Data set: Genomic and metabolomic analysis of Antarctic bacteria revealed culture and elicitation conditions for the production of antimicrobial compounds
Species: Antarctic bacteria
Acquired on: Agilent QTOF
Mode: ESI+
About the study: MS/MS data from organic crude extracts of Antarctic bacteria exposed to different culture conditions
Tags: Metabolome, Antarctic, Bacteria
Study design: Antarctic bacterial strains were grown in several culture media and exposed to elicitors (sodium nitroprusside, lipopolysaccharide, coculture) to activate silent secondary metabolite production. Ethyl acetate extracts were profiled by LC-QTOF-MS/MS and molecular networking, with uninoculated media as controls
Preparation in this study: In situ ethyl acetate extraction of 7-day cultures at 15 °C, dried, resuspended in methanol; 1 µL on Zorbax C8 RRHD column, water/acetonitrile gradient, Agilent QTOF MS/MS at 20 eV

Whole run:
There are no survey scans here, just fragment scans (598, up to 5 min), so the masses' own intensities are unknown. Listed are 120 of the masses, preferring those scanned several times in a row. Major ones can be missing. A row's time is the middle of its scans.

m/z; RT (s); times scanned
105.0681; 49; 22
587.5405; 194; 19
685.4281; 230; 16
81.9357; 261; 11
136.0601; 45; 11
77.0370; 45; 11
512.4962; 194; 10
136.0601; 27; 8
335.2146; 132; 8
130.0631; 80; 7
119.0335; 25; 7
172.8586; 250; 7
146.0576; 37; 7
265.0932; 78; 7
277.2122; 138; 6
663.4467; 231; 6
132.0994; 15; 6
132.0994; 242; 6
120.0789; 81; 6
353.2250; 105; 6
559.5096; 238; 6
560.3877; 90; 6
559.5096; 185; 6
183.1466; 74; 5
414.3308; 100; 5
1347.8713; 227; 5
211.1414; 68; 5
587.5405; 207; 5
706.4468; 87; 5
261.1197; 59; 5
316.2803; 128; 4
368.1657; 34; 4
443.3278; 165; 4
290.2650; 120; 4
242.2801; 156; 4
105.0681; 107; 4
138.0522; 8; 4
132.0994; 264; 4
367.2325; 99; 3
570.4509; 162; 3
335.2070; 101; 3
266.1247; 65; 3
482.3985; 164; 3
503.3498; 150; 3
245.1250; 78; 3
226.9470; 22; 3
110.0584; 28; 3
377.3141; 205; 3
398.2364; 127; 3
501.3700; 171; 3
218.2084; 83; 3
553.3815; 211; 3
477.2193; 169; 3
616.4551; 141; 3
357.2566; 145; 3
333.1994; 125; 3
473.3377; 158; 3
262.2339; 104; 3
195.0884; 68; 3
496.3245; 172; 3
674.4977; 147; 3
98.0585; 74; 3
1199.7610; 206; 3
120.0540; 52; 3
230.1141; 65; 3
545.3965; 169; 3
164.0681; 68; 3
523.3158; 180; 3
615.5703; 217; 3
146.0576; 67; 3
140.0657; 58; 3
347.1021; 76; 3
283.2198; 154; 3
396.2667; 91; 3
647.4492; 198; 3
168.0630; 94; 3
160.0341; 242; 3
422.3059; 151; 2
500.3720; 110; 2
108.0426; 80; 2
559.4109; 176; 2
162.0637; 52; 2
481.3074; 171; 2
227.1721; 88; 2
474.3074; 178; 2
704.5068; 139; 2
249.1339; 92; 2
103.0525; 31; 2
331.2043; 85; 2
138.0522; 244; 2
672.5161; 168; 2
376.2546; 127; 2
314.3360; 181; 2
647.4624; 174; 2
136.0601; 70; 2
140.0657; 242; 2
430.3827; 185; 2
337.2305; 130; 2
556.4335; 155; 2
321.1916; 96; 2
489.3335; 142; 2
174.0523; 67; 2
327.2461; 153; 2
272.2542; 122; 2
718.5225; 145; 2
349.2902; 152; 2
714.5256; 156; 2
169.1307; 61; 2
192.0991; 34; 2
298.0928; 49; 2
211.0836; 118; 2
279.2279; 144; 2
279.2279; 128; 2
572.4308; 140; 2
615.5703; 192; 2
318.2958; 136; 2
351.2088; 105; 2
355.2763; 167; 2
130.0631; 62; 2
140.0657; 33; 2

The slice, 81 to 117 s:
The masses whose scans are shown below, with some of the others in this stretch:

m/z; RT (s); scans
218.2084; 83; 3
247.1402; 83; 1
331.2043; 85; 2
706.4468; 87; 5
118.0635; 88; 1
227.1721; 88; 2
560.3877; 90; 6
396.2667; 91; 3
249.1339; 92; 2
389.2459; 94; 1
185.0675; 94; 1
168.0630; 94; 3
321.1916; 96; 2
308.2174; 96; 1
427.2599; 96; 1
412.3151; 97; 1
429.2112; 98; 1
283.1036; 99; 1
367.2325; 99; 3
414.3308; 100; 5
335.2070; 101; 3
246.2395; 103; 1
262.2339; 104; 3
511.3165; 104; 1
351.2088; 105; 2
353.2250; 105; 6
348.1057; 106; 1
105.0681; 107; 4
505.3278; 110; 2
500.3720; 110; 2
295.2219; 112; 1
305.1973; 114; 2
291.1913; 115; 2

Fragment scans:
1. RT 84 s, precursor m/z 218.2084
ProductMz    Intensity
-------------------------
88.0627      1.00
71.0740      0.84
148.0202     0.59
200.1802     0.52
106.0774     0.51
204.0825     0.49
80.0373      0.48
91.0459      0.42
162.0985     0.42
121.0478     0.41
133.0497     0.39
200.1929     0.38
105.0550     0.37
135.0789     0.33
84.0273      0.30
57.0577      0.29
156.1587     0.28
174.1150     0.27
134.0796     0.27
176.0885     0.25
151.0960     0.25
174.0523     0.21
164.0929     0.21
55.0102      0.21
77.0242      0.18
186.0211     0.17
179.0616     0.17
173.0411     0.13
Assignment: The ion is C12H28NO2+. A better scan would help confirm this. Some main peaks are unassigned, so the spectrum may be mixed.

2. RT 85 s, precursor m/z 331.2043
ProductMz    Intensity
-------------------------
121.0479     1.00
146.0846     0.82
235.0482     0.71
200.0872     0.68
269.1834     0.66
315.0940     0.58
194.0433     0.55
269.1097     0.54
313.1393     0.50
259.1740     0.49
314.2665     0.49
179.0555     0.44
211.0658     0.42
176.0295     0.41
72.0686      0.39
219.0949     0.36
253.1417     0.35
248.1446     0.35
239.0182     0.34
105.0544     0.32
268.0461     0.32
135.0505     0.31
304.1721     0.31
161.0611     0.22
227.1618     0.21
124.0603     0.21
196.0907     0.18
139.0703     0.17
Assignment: Low-mass fragments fit 105.0544 C4H9O3+.

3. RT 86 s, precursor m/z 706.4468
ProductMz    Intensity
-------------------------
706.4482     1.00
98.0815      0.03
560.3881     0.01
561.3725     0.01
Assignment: Best ion formula, uncertain: C39H64NO10+. A better scan would help confirm this.

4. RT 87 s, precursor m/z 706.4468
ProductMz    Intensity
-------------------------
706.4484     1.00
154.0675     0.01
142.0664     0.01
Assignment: Best ion formula, uncertain: C39H64NO10+. A better scan would help confirm this.

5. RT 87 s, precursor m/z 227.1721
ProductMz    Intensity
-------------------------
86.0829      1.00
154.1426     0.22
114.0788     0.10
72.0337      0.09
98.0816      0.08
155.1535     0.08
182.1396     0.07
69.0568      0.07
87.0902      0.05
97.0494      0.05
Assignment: Best ion formula, uncertain: C12H23N2O2+. Likely class: Carboxylic acids and derivatives. A better scan would help confirm this.
Structure candidates, most likely first:
- Leucylleucine, CC(C)CC(N)C(=O)NC(CC(C)C)C(=O)O as [M+H-H2O]+ (0.26)
- Cyclo-(Leu-Ile), CCC(C)C1N=C(O)C(CC(C)C)N=C1O as [M+H]+ (0.05)
- something else (0.69)
Annotated peaks:
- 155.1535 C9H19N2+ (loss of C3H4O2)
- 87.0902 C4H11N2+ (loss of C8H12O2)

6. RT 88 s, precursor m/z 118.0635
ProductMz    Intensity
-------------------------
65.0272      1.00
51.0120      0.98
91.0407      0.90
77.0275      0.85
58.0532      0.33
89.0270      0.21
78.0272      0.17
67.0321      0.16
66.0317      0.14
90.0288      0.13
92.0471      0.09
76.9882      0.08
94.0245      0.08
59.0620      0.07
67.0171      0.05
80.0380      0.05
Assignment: Best ion formula, uncertain: C8H8N+.

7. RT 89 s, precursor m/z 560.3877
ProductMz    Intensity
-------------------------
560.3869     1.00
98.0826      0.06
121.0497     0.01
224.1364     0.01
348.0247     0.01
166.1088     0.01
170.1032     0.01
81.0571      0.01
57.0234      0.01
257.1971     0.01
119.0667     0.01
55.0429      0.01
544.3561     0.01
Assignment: Best ion formula, uncertain: C33H54NO6+. A better scan would help confirm this.

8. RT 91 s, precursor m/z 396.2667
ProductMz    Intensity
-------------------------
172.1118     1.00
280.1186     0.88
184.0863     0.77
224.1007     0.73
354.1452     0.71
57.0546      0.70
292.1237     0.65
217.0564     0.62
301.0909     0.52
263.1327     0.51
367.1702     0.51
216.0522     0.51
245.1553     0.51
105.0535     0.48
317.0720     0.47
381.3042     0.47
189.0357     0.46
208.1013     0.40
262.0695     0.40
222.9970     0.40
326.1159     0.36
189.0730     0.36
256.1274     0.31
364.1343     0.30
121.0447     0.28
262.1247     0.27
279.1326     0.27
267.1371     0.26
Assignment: Low-mass fragments fit 172.1118 C12H14N+, 105.0535 C4H9O3+.

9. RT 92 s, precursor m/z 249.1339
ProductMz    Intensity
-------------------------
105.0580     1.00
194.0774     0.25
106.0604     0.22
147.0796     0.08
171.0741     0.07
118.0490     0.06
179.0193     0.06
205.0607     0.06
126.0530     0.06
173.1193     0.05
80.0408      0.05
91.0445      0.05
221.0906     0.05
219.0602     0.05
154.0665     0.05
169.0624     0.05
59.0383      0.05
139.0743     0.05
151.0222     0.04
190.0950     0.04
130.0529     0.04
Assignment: Formula candidates: C12H17N4O2+, score 0.61. Under C12H17N4O2+: fragment formulas: 190.0950 C10H12N3O+, 147.0796 C10H11O+, 139.0743 C8H11O2+.

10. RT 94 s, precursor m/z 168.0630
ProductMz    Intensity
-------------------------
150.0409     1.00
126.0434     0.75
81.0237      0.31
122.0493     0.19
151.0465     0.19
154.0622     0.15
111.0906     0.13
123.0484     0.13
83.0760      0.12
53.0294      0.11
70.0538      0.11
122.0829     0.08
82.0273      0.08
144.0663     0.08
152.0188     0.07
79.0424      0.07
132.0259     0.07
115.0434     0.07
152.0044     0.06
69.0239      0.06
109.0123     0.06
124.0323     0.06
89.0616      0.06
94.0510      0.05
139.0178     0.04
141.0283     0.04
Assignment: Best ion formula, uncertain: C8H10NO3+. A better scan would help confirm this. Some main peaks are unassigned, so the spectrum may be mixed.

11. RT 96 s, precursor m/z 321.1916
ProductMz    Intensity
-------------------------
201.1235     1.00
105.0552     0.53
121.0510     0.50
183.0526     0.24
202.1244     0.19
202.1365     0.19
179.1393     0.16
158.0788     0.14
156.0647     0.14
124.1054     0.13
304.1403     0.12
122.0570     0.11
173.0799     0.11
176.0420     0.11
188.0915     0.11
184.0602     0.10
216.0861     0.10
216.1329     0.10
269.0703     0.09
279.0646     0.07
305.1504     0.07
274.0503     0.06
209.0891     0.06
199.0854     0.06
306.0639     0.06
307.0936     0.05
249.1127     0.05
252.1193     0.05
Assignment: Formula candidates: C16H25N4O3+, score 0.12.

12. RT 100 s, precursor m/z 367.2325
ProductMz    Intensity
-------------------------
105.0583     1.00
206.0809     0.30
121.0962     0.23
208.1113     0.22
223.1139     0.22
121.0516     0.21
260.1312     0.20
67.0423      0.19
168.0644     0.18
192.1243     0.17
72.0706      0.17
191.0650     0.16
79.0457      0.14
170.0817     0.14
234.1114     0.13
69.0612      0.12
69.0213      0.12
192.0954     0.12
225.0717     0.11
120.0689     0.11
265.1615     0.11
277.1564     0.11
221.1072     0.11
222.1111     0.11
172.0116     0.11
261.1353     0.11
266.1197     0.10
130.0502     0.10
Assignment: C23H31N2O2+; most likely C23H30N2O2 as [M+H]+. No structure assigned. A better scan would help confirm this.
Structure candidates for C23H30N2O2 [M+H]+, most likely first:
- Fumigaclavine C, C=CC(C)(C)c1[nH]c2cccc3c2c1CC1C3C(OC(C)=O)C(C)CN1C (0.42)
- something else (0.58)
Annotated peaks:
- 277.1564 C20H21O+ (loss of C3H10N2O)
- 221.1072 C15H13N2+ (loss of C8H18O2)
- 208.1113 C15H14N+ (loss of C8H17NO2)
- 121.0962 C4H13N2O2+

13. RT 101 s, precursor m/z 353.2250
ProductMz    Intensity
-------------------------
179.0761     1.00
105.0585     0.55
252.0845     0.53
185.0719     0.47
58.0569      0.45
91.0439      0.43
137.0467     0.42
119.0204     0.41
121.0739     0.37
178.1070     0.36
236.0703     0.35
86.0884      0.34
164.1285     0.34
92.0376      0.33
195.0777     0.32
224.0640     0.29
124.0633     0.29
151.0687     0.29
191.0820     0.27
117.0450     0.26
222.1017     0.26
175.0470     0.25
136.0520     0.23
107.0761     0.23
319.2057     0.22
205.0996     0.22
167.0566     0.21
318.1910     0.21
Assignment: No confident match or formula.

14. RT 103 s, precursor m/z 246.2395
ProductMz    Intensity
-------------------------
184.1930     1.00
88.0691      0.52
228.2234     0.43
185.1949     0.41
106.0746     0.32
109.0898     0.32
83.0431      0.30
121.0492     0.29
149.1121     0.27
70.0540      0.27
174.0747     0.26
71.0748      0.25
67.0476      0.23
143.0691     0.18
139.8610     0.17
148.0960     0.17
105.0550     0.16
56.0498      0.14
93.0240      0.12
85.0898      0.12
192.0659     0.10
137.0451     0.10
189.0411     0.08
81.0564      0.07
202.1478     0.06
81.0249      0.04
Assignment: Best ion formula, uncertain: C14H32NO2+. A better scan would help confirm this. Some main peaks are unassigned, so the spectrum may be mixed.

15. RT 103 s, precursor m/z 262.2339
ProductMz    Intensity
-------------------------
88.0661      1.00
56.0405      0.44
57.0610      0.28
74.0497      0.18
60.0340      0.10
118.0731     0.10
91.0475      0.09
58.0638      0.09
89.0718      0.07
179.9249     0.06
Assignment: Best ion formula, uncertain: C14H32NO3+. A better scan would help confirm this. Some main peaks are unassigned, so the spectrum may be mixed.

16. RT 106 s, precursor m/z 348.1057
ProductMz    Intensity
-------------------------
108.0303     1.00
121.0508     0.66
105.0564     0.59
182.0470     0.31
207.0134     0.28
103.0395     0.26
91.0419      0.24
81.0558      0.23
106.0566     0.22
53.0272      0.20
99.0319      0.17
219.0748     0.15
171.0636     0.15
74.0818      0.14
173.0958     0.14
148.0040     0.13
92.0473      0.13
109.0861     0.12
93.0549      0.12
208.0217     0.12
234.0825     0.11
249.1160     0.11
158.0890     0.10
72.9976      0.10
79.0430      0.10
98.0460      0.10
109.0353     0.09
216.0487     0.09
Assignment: Formula candidates: C10H23NO10P+, score 0.09.

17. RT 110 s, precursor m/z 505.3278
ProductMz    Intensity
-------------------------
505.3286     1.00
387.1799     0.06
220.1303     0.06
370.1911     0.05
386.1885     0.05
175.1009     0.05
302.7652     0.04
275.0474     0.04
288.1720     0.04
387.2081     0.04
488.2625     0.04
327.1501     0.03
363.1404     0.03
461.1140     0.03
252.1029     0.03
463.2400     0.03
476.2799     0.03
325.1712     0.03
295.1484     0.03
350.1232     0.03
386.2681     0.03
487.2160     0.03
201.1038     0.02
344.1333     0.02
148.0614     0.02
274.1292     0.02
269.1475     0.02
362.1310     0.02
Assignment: Best ion formula, uncertain: C24H50NaO9+. Another ion of the same compound would help confirm this.

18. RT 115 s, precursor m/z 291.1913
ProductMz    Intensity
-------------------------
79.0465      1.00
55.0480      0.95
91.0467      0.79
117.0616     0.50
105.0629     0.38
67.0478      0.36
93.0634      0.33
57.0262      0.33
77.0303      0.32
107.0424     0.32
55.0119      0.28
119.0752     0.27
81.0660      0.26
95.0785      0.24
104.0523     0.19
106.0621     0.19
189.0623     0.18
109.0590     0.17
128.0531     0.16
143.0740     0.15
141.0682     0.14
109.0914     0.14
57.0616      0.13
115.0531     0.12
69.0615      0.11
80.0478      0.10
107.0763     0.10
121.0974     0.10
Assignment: Best ion formula, uncertain: C18H27O3+. A better scan would help confirm this. Some main peaks are unassigned, so the spectrum may be mixed.

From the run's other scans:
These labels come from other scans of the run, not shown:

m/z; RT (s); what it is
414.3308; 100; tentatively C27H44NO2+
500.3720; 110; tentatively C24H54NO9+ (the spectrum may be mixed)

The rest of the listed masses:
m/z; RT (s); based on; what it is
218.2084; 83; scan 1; probably C12H28NO2+ (the spectrum may be mixed)
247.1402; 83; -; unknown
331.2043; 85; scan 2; unknown
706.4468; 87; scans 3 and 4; tentatively C39H64NO10+
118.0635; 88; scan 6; tentatively C8H8N+
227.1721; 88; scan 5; tentatively C12H23N2O2+
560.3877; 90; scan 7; tentatively C33H54NO6+
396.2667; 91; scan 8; unknown
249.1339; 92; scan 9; unknown
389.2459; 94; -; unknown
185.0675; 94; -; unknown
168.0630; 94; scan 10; tentatively C8H10NO3+ (the spectrum may be mixed)
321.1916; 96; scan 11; unknown
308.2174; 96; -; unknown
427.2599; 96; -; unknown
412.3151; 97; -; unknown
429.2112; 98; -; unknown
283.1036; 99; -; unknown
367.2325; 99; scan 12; probably C23H30N2O2 [M+H]+
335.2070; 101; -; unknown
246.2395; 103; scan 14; tentatively C14H32NO2+ (the spectrum may be mixed)
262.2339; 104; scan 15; tentatively C14H32NO3+ (the spectrum may be mixed)
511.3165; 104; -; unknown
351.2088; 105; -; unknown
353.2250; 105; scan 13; unknown
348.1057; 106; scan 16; unknown
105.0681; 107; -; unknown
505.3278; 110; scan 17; tentatively C24H50NaO9+
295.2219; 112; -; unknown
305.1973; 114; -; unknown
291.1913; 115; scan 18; tentatively C18H27O3+ (the spectrum may be mixed)